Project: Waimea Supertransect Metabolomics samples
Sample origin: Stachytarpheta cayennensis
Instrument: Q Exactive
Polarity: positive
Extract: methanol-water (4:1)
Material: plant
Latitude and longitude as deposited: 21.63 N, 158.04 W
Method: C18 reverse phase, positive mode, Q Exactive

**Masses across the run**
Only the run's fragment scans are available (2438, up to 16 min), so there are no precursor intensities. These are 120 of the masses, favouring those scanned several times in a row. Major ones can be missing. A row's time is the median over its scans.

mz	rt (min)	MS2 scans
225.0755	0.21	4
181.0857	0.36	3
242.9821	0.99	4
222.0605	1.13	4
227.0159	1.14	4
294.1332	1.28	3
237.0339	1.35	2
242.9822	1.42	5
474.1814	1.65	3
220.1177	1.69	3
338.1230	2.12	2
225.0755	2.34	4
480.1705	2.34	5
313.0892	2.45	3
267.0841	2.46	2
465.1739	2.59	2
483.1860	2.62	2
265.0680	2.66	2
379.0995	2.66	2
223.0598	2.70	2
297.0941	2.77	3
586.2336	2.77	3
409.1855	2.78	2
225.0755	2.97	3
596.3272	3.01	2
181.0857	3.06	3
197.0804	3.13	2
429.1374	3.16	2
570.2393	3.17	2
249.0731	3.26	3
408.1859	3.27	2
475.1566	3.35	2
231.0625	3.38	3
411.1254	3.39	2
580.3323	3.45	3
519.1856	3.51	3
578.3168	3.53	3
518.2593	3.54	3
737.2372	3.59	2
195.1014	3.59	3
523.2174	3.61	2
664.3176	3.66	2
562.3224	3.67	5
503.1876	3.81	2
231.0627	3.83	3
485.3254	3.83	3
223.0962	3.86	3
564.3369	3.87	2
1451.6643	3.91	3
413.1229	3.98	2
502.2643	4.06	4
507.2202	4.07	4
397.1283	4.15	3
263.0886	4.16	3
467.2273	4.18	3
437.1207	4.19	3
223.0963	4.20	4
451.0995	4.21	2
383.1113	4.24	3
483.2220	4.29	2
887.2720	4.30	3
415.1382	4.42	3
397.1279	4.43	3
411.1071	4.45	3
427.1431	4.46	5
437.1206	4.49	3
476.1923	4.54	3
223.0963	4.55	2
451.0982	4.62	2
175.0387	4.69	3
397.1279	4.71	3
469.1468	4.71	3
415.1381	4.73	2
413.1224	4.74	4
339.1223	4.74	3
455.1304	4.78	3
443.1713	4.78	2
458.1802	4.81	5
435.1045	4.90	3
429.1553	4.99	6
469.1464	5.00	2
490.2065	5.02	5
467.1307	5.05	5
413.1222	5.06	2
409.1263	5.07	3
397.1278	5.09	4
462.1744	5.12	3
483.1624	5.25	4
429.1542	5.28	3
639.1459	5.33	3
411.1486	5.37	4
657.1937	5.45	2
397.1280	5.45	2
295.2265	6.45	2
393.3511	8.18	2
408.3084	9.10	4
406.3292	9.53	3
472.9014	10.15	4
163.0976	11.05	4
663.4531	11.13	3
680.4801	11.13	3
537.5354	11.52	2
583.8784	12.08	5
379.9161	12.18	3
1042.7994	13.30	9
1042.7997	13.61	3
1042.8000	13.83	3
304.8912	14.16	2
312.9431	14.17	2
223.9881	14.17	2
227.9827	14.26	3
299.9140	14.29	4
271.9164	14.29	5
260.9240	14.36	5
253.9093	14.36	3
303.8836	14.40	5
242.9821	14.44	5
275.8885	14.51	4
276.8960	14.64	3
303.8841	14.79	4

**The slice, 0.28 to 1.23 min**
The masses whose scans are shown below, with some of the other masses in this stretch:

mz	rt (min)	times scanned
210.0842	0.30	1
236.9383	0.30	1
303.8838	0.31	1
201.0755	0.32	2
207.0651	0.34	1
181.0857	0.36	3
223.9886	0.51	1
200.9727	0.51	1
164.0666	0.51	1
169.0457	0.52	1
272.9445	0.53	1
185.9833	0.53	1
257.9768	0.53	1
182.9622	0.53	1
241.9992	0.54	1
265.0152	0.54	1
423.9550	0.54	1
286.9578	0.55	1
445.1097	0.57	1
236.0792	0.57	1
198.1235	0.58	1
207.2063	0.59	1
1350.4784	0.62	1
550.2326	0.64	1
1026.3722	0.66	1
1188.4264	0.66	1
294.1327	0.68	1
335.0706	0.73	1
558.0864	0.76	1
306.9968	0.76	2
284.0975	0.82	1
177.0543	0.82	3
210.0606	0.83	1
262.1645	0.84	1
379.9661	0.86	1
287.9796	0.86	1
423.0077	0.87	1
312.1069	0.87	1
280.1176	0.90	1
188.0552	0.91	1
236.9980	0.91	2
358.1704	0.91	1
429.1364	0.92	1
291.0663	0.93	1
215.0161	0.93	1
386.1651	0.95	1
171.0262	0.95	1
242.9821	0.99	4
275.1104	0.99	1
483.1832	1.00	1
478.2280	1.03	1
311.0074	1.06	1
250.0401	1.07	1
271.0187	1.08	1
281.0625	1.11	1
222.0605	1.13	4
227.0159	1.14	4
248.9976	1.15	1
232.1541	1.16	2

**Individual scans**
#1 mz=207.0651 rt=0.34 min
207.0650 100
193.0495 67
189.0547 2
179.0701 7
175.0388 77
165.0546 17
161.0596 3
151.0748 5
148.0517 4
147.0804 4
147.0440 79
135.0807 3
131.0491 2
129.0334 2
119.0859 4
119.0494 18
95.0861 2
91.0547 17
Composition C11H11O4+; not identified further. Confidence 1.00.
Annotated peaks:
  91.0547 C7H7+ loss of C4H4O4
  119.0494 C8H7O+ loss of C3H4O3
  119.0859 C9H11+ loss of C2O4
  147.0440 C9H7O2+ loss of C2H4O2
  151.0748 C9H11O2+ loss of C2O2
  165.0546 C9H9O3+ loss of C2H2O
  175.0388 C10H7O3+ loss of CH4O
  179.0701 C10H11O3+ loss of CO
  193.0495 C10H9O4+ loss of CH2
  207.0650 C11H11O4+ (precursor)

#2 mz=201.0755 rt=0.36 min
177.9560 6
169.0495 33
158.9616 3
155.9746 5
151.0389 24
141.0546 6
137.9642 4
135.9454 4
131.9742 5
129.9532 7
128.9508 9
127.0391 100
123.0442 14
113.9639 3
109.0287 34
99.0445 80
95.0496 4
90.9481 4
Ion C9H13O5+, likely [M+H]+ of C9H12O5; structure open. Confidence 0.75.
Annotated peaks:
  99.0445 C5H7O2+ loss of C4H6O3
  109.0287 C6H5O2+ loss of C3H8O3
  123.0442 C7H7O2+ loss of C2H6O3
  127.0391 C6H7O3+ loss of C3H6O2
  141.0546 C7H9O3+ loss of C2H4O2
  151.0389 C8H7O3+
  169.0495 C8H9O4+ loss of CH4O

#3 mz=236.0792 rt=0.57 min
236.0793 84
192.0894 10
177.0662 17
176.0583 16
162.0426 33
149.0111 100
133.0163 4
Composition C9H15KN3O2+; not identified further. Another ion of the same compound would help confirm this. Confidence 0.95.
Annotated peaks:
  149.0111 C5H6KN2O+ loss of C4H9NO
  162.0426 C6H9KN3+ loss of C3H6O2
  176.0583 C7H11KN3+ loss of C2H4O2
  192.0894 C8H15KN3+ loss of CO2
  236.0793 C9H15KN3O2+ (precursor)

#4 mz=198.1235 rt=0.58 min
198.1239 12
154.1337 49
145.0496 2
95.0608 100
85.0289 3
Composition C9H16N3O2+; not identified further. Confidence 0.98.
Annotated peaks:
  95.0608 C5H7N2+ loss of C4H9NO2
  154.1337 C8H16N3+ loss of CO2
  198.1239 C9H16N3O2+ (precursor)
Structure candidates for C9H15N3O2 [M+H]+, most likely first:
  28% Hercynine, C[N+](C)(C)C(Cc1cnc[nH]1)C(=O)[O-]
  72% other

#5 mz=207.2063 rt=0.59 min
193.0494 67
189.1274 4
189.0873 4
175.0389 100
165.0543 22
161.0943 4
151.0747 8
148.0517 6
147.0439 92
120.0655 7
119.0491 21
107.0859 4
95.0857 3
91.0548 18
Composition C10H27N2O2+; not identified further. A better scan would help confirm this. Much of the strong signal is not assigned to this ion.

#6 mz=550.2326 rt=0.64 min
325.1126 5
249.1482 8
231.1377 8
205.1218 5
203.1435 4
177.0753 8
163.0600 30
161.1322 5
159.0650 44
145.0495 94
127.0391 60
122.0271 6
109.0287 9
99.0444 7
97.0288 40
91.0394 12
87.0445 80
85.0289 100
Ion C20H40NO16+, likely [M+NH4]+ of C20H36O16; structure open. Confidence 0.99. Likely class: Organooxygen compounds.
Annotated peaks:
  85.0289 C4H5O2+
  87.0445 C4H7O2+
  91.0394 C3H7O3+
  97.0288 C5H5O2+
  99.0444 C5H7O2+
  109.0287 C6H5O2+
  127.0391 C6H7O3+
  145.0495 C6H9O4+
  159.0650 C7H11O4+
  161.1322 C12H17+
  163.0600 C6H11O5+
  177.0753 C7H13O5+
  203.1435 C14H19O+
  205.1218 C13H17O2+
  231.1377 C15H19O2+
  249.1482 C15H21O3+
  325.1126 C12H21O10+

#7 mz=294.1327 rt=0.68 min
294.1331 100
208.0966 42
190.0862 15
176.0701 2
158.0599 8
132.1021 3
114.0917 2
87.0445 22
Composition C15H20NO5+; not identified further. Confidence 0.98.
Annotated peaks:
  87.0445 C4H7O2+
  114.0917 C6H12NO+ loss of C9H8O4
  132.1021 C6H14NO2+ loss of C9H6O3
  158.0599 C10H8NO+ loss of C5H12O4
  190.0862 C11H12NO2+ loss of C4H8O3
  208.0966 C11H14NO3+ loss of C4H6O2
  294.1331 C15H20NO5+ (precursor)

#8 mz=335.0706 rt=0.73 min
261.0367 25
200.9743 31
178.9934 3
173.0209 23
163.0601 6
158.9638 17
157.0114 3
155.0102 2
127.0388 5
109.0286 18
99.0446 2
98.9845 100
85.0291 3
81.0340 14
Fragments with one fitting formula: 163.0601 C6H11O5+, 127.0388 C6H7O3+, 109.0286 C6H5O2+, 81.0340 C5H5O+. No formula scored well. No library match.

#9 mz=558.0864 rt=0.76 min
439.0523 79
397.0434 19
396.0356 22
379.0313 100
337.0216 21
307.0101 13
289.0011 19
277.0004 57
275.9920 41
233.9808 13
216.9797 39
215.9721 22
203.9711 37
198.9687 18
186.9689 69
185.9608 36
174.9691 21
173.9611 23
Mass differences fit C6H10O5 to 396.0356, C12H20O10 to 233.9808. No formula scored well. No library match.

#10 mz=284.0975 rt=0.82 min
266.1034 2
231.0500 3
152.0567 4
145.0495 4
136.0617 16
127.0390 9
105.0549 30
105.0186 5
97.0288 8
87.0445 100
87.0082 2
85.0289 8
Formula candidates: C9H18NO9+, score 0.86. If right, neutral C9H14O9, [M+NH4]+. Under C9H18NO9+: peaks explained: 145.0495 C6H9O4+, 127.0390 C6H7O3+, 105.0549 C4H9O3+, 105.0186 C3H5O4+, 97.0288 C5H5O2+, 87.0445 C4H7O2+, 85.0289 C4H5O2+. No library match.

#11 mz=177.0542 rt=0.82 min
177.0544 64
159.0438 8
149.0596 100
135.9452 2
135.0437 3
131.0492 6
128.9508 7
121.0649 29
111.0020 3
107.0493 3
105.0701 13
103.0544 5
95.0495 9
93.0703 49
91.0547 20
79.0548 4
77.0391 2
Composition C10H9O3+; not identified further. Confidence 1.00.
Annotated peaks:
  91.0547 C7H7+ loss of C3H2O3
  93.0703 C7H9+ loss of C3O3
  95.0495 C6H7O+ loss of C4H2O2
  103.0544 C8H7+ loss of C2H2O3
  105.0701 C8H9+ loss of C2O3
  121.0649 C8H9O+ loss of C2O2
  131.0492 C9H7O+ loss of CH2O2
  149.0596 C9H9O2+ loss of CO
  159.0438 C10H7O2+ loss of H2O
  177.0544 C10H9O3+ (precursor)

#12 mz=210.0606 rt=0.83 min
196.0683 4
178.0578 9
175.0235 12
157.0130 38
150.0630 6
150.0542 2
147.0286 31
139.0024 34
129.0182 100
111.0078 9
[M+NH4]+, C6H8O7, O=C(O)CC(O)(CC(=O)O)C(=O)O, Citric acid [level 2].
Annotated peaks:
  111.0078 C5H3O3+
  129.0182 C5H5O4+
  147.0286 C5H7O5+ loss of CH5NO2
  157.0130 C6H5O5+ loss of 2 H2O + NH3
  175.0235 C6H7O6+ loss of H2O + NH3

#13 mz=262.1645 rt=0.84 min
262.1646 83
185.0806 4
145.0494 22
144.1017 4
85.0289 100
Lipid: CAR 5:0;O (C12H23NO5, [M+H]+).
Annotated peaks:
  85.0289 C4H5O2+ loss of C8H19NO3
  145.0494 C6H9O4+ loss of C6H15NO
  185.0806 C9H13O4+
  262.1646 C12H24NO5+ (precursor)

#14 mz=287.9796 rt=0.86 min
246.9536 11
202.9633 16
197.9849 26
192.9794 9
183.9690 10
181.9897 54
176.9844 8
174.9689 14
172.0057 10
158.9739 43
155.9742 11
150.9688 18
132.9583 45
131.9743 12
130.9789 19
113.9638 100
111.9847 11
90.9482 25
Likely inorganic or metal-containing ion. Confidence 0.80.

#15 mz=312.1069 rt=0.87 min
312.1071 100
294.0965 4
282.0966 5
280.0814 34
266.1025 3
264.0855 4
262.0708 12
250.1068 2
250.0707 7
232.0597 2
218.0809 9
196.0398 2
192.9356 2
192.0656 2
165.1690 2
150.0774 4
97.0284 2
Tentative composition C14H18NO7+. Confidence 0.75.
Annotated peaks:
  97.0284 C5H5O2+
  192.0656 C10H10NO3+ loss of C4H8O4
  218.0809 C12H12NO3+ loss of C2H6O4
  232.0597 C12H10NO4+
  250.0707 C12H12NO5+ loss of C2H6O2
  250.1068 C13H16NO4+ loss of CH2O3
  262.0708 C13H12NO5+
  266.1025 C13H16NO5+ loss of CH2O2
  280.0814 C13H14NO6+ loss of CH4O
  282.0966 C13H16NO6+ loss of CH2O
  312.1071 C14H18NO7+ (precursor)

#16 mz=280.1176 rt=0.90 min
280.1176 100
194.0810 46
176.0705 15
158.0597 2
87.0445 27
Composition C14H18NO5+; not identified further. Confidence 0.99.
Annotated peaks:
  87.0445 C4H7O2+ loss of C10H11NO3
  158.0597 C10H8NO+ loss of C4H10O4
  176.0705 C10H10NO2+ loss of C4H8O3
  194.0810 C10H12NO3+ loss of C4H6O2
  280.1176 C14H18NO5+ (precursor)

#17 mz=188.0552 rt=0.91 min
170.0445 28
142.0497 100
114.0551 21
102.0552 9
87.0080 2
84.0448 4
Composition C7H10NO5+; not identified further. Confidence 0.99.
Annotated peaks:
  84.0448 C4H6NO+ loss of C3H4O4
  102.0552 C4H8NO2+ loss of C3H2O3
  114.0551 C5H8NO2+ loss of C2H2O3
  142.0497 C6H8NO3+ loss of CH2O2
  170.0445 C7H8NO4+ loss of H2O
Structure candidates for C7H9NO5 [M+H]+, most likely first:
  22% Macpca, O=C(O)CC(=O)NC1(C(=O)O)CC1
  78% other

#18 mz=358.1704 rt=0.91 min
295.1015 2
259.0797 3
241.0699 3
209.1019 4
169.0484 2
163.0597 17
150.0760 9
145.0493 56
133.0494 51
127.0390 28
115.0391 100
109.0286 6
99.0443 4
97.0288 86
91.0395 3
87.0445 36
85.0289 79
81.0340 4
[M+NH4]+ of C13H24O10; a weak lead is Gaultherioside, CCOC1OC(COC2OCC(O)C(O)C2O)C(O)C(O)C1O or something close to it. Confidence 0.55. Likely class: Organooxygen compounds.
Annotated peaks:
  81.0340 C5H5O+
  85.0289 C4H5O2+
  87.0445 C4H7O2+
  97.0288 C5H5O2+
  109.0286 C6H5O2+
  115.0391 C5H7O3+
  127.0390 C6H7O3+
  133.0494 C5H9O4+
  145.0493 C6H9O4+
  150.0760 C5H12NO4+
  163.0597 C6H11O5+ loss of C7H17NO5

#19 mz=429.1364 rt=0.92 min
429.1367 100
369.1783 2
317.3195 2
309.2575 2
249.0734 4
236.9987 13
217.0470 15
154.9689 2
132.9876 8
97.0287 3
Tentative composition C17H26NaO11+. Another ion of the same compound would help confirm this.

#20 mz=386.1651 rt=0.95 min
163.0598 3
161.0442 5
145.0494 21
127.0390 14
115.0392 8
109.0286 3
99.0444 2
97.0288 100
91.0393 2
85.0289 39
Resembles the [M+NH4]+ spectrum of Palatinose (OCC1OC(OCC2OC(O)(CO)C(O)C2O)C(O)C(O)C1O, m/z 360.1500); the precursor differs by +C2H2. 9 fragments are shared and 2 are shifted. So [M+NH4]+ of C14H24O11. Reads as C2H2 more (two carbons and a double bond). The formula is firmer than the structure.
Annotated peaks:
  85.0289 C4H5O2+
  91.0393 C3H7O3+
  97.0288 C5H5O2+
  99.0444 C5H7O2+
  109.0286 C6H5O2+
  115.0392 C5H7O3+
  127.0390 C6H7O3+
  145.0494 C6H9O4+
  163.0598 C6H11O5+

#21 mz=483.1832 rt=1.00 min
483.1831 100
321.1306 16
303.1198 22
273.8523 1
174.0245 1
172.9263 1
Tentative composition C21H32NaO11+. A better scan would help confirm this. Confidence 0.76.
Annotated peaks:
  303.1198 C15H20NaO5+ loss of C6H12O6
  321.1306 C15H22NaO6+ loss of C6H10O5
  483.1831 C21H32NaO11+ (precursor)

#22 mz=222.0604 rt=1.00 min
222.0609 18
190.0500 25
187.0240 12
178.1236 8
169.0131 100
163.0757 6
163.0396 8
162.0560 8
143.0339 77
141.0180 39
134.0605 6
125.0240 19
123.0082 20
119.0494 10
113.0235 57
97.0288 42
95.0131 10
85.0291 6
Ion C7H12NO7+, likely [M+NH4]+ of C7H8O7; structure open. Confidence 0.96.
Annotated peaks:
  85.0291 C4H5O2+ loss of C3H7NO5
  95.0131 C5H3O2+
  97.0288 C5H5O2+ loss of C2H7NO5
  113.0235 C5H5O3+ loss of C2H7NO4
  125.0240 C6H5O3+
  141.0180 C6H5O4+
  143.0339 C6H7O4+ loss of CH5NO3
  169.0131 C7H5O5+ loss of 2 H2O + NH3
  187.0240 C7H7O6+ loss of H2O + NH3
  222.0609 C7H12NO7+ (precursor)

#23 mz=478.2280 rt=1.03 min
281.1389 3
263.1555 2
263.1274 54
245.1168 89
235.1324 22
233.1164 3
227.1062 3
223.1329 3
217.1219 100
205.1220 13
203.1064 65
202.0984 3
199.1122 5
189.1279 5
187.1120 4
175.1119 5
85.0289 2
Ion C21H36NO11+, likely [M+NH4]+ of C21H32O11; structure open. Confidence 0.95.
Annotated peaks:
  175.1119 C12H15O+
  189.1279 C13H17O+
  199.1122 C14H15O+
  203.1064 C13H15O2+
  205.1220 C13H17O2+
  217.1219 C14H17O2+
  235.1324 C14H19O3+
  245.1168 C15H17O3+

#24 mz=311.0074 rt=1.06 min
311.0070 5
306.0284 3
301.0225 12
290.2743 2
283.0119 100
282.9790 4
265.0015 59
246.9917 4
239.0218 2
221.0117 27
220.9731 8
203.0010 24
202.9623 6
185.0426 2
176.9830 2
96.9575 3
Tentative composition C12H8ClN2O6+. Confidence 0.60.
Annotated peaks:
  221.0117 C10H6ClN2O2+ loss of C2H2O4
  265.0015 C11H6ClN2O4+ loss of CH2O2
  283.0119 C11H8ClN2O5+ loss of CO
  311.0070 C12H8ClN2O6+ (precursor)

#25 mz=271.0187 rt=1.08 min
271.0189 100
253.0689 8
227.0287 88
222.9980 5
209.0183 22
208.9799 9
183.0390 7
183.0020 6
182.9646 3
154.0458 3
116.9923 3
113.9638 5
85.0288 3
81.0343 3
Tentative composition C5H13NaO9P+. Another ion of the same compound would help confirm this. Confidence 0.51.
Annotated peaks:
  209.0183 C4H11NaO6P+ loss of CH2O3
  222.9980 C4H9NaO7P+ loss of CH4O2
  227.0287 C4H13NaO7P+ loss of CO2
  271.0189 C5H13NaO9P+ (precursor)

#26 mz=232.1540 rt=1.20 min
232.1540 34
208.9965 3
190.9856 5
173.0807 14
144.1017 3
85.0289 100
acylcarnitine; CAR 4:0; C11H21NO4; [M+H]+.
Annotated peaks:
  85.0289 C4H5O2+ loss of C7H17NO2
  173.0807 C8H13O4+ loss of C3H9N
  232.1540 C11H22NO4+ (precursor)

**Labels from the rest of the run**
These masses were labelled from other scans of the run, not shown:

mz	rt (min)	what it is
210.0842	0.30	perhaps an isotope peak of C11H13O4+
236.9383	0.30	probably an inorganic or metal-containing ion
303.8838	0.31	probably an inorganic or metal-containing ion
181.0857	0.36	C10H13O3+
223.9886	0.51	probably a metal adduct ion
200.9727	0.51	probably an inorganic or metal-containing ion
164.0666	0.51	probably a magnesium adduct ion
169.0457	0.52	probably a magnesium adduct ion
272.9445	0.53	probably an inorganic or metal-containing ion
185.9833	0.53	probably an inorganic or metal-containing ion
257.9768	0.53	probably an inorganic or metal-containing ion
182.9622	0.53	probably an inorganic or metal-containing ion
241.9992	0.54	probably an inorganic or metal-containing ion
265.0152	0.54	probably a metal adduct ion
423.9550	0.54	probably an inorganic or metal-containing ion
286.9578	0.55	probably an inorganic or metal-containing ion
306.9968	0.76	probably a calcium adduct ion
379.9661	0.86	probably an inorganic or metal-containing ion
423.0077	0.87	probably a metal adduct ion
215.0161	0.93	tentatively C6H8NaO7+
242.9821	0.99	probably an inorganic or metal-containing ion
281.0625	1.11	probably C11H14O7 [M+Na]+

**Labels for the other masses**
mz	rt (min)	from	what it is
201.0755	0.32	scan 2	probably C9H12O5 [M+H]+
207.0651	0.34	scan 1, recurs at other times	C11H11O4+ (perhaps background, or a peak's tail)
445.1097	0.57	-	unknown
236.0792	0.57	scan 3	probably C9H15KN3O2+
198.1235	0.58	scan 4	C9H16N3O2+
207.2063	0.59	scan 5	probably C10H27N2O2+ (the spectrum may be mixed)
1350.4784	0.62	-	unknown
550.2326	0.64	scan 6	probably C20H36O16 [M+NH4]+
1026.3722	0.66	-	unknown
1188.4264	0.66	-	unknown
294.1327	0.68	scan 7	C15H20NO5+
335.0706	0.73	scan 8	unknown
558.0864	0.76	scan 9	unknown
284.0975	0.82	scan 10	unknown
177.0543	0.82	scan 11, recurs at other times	C10H9O3+ (perhaps background, or a peak's tail)
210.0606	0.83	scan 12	putatively Citric acid, C6H8O7 [M+NH4]+
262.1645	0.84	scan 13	CAR 5:0;O, C12H23NO5 [M+H]+
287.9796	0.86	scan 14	probably an inorganic or metal-containing ion
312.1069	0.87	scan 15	tentatively C14H18NO7+
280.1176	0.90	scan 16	C14H18NO5+
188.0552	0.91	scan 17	C7H10NO5+
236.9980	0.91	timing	probably [M+2Na-H]+ of the molecule that gives 210.0606 (putatively Citric acid)
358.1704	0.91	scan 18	tentatively Gaultherioside or an isomer, C13H24O10 [M+NH4]+
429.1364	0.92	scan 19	tentatively C17H26NaO11+
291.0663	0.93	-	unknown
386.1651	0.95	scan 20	probably C14H24O11 [M+NH4]+
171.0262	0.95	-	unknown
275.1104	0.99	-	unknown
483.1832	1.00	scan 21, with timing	probably [M+Na]+ of the molecule that gives 478.2280 (C21H32O11)
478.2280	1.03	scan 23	probably C21H32O11 [M+NH4]+
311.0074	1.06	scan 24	tentatively C12H8ClN2O6+
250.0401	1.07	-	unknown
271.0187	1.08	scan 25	tentatively C5H13NaO9P+
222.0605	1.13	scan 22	probably C7H8O7 [M+NH4]+
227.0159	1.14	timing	probably [M+Na]+ of the molecule that gives 222.0605 (C7H8O7)
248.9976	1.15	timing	probably [M+2Na-H]+ of the molecule that gives 222.0605 (C7H8O7)
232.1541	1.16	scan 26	CAR 4:0, C11H21NO4 [M+H]+

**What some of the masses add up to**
- At 0.83 min, 2 masses probably come from one molecule, putatively Citric acid (C6H8O7): 210.0606 [M+NH4]+ and 236.9980 [M+2Na-H]+.
- At 1.03 min, 2 masses probably come from one molecule, C21H32O11: 478.2280 [M+NH4]+ and 483.1832 [M+Na]+.
- At 1.13 min, 3 masses probably come from one molecule, C7H8O7: 222.0605 [M+NH4]+, 227.0159 [M+Na]+ and 248.9976 [M+2Na-H]+.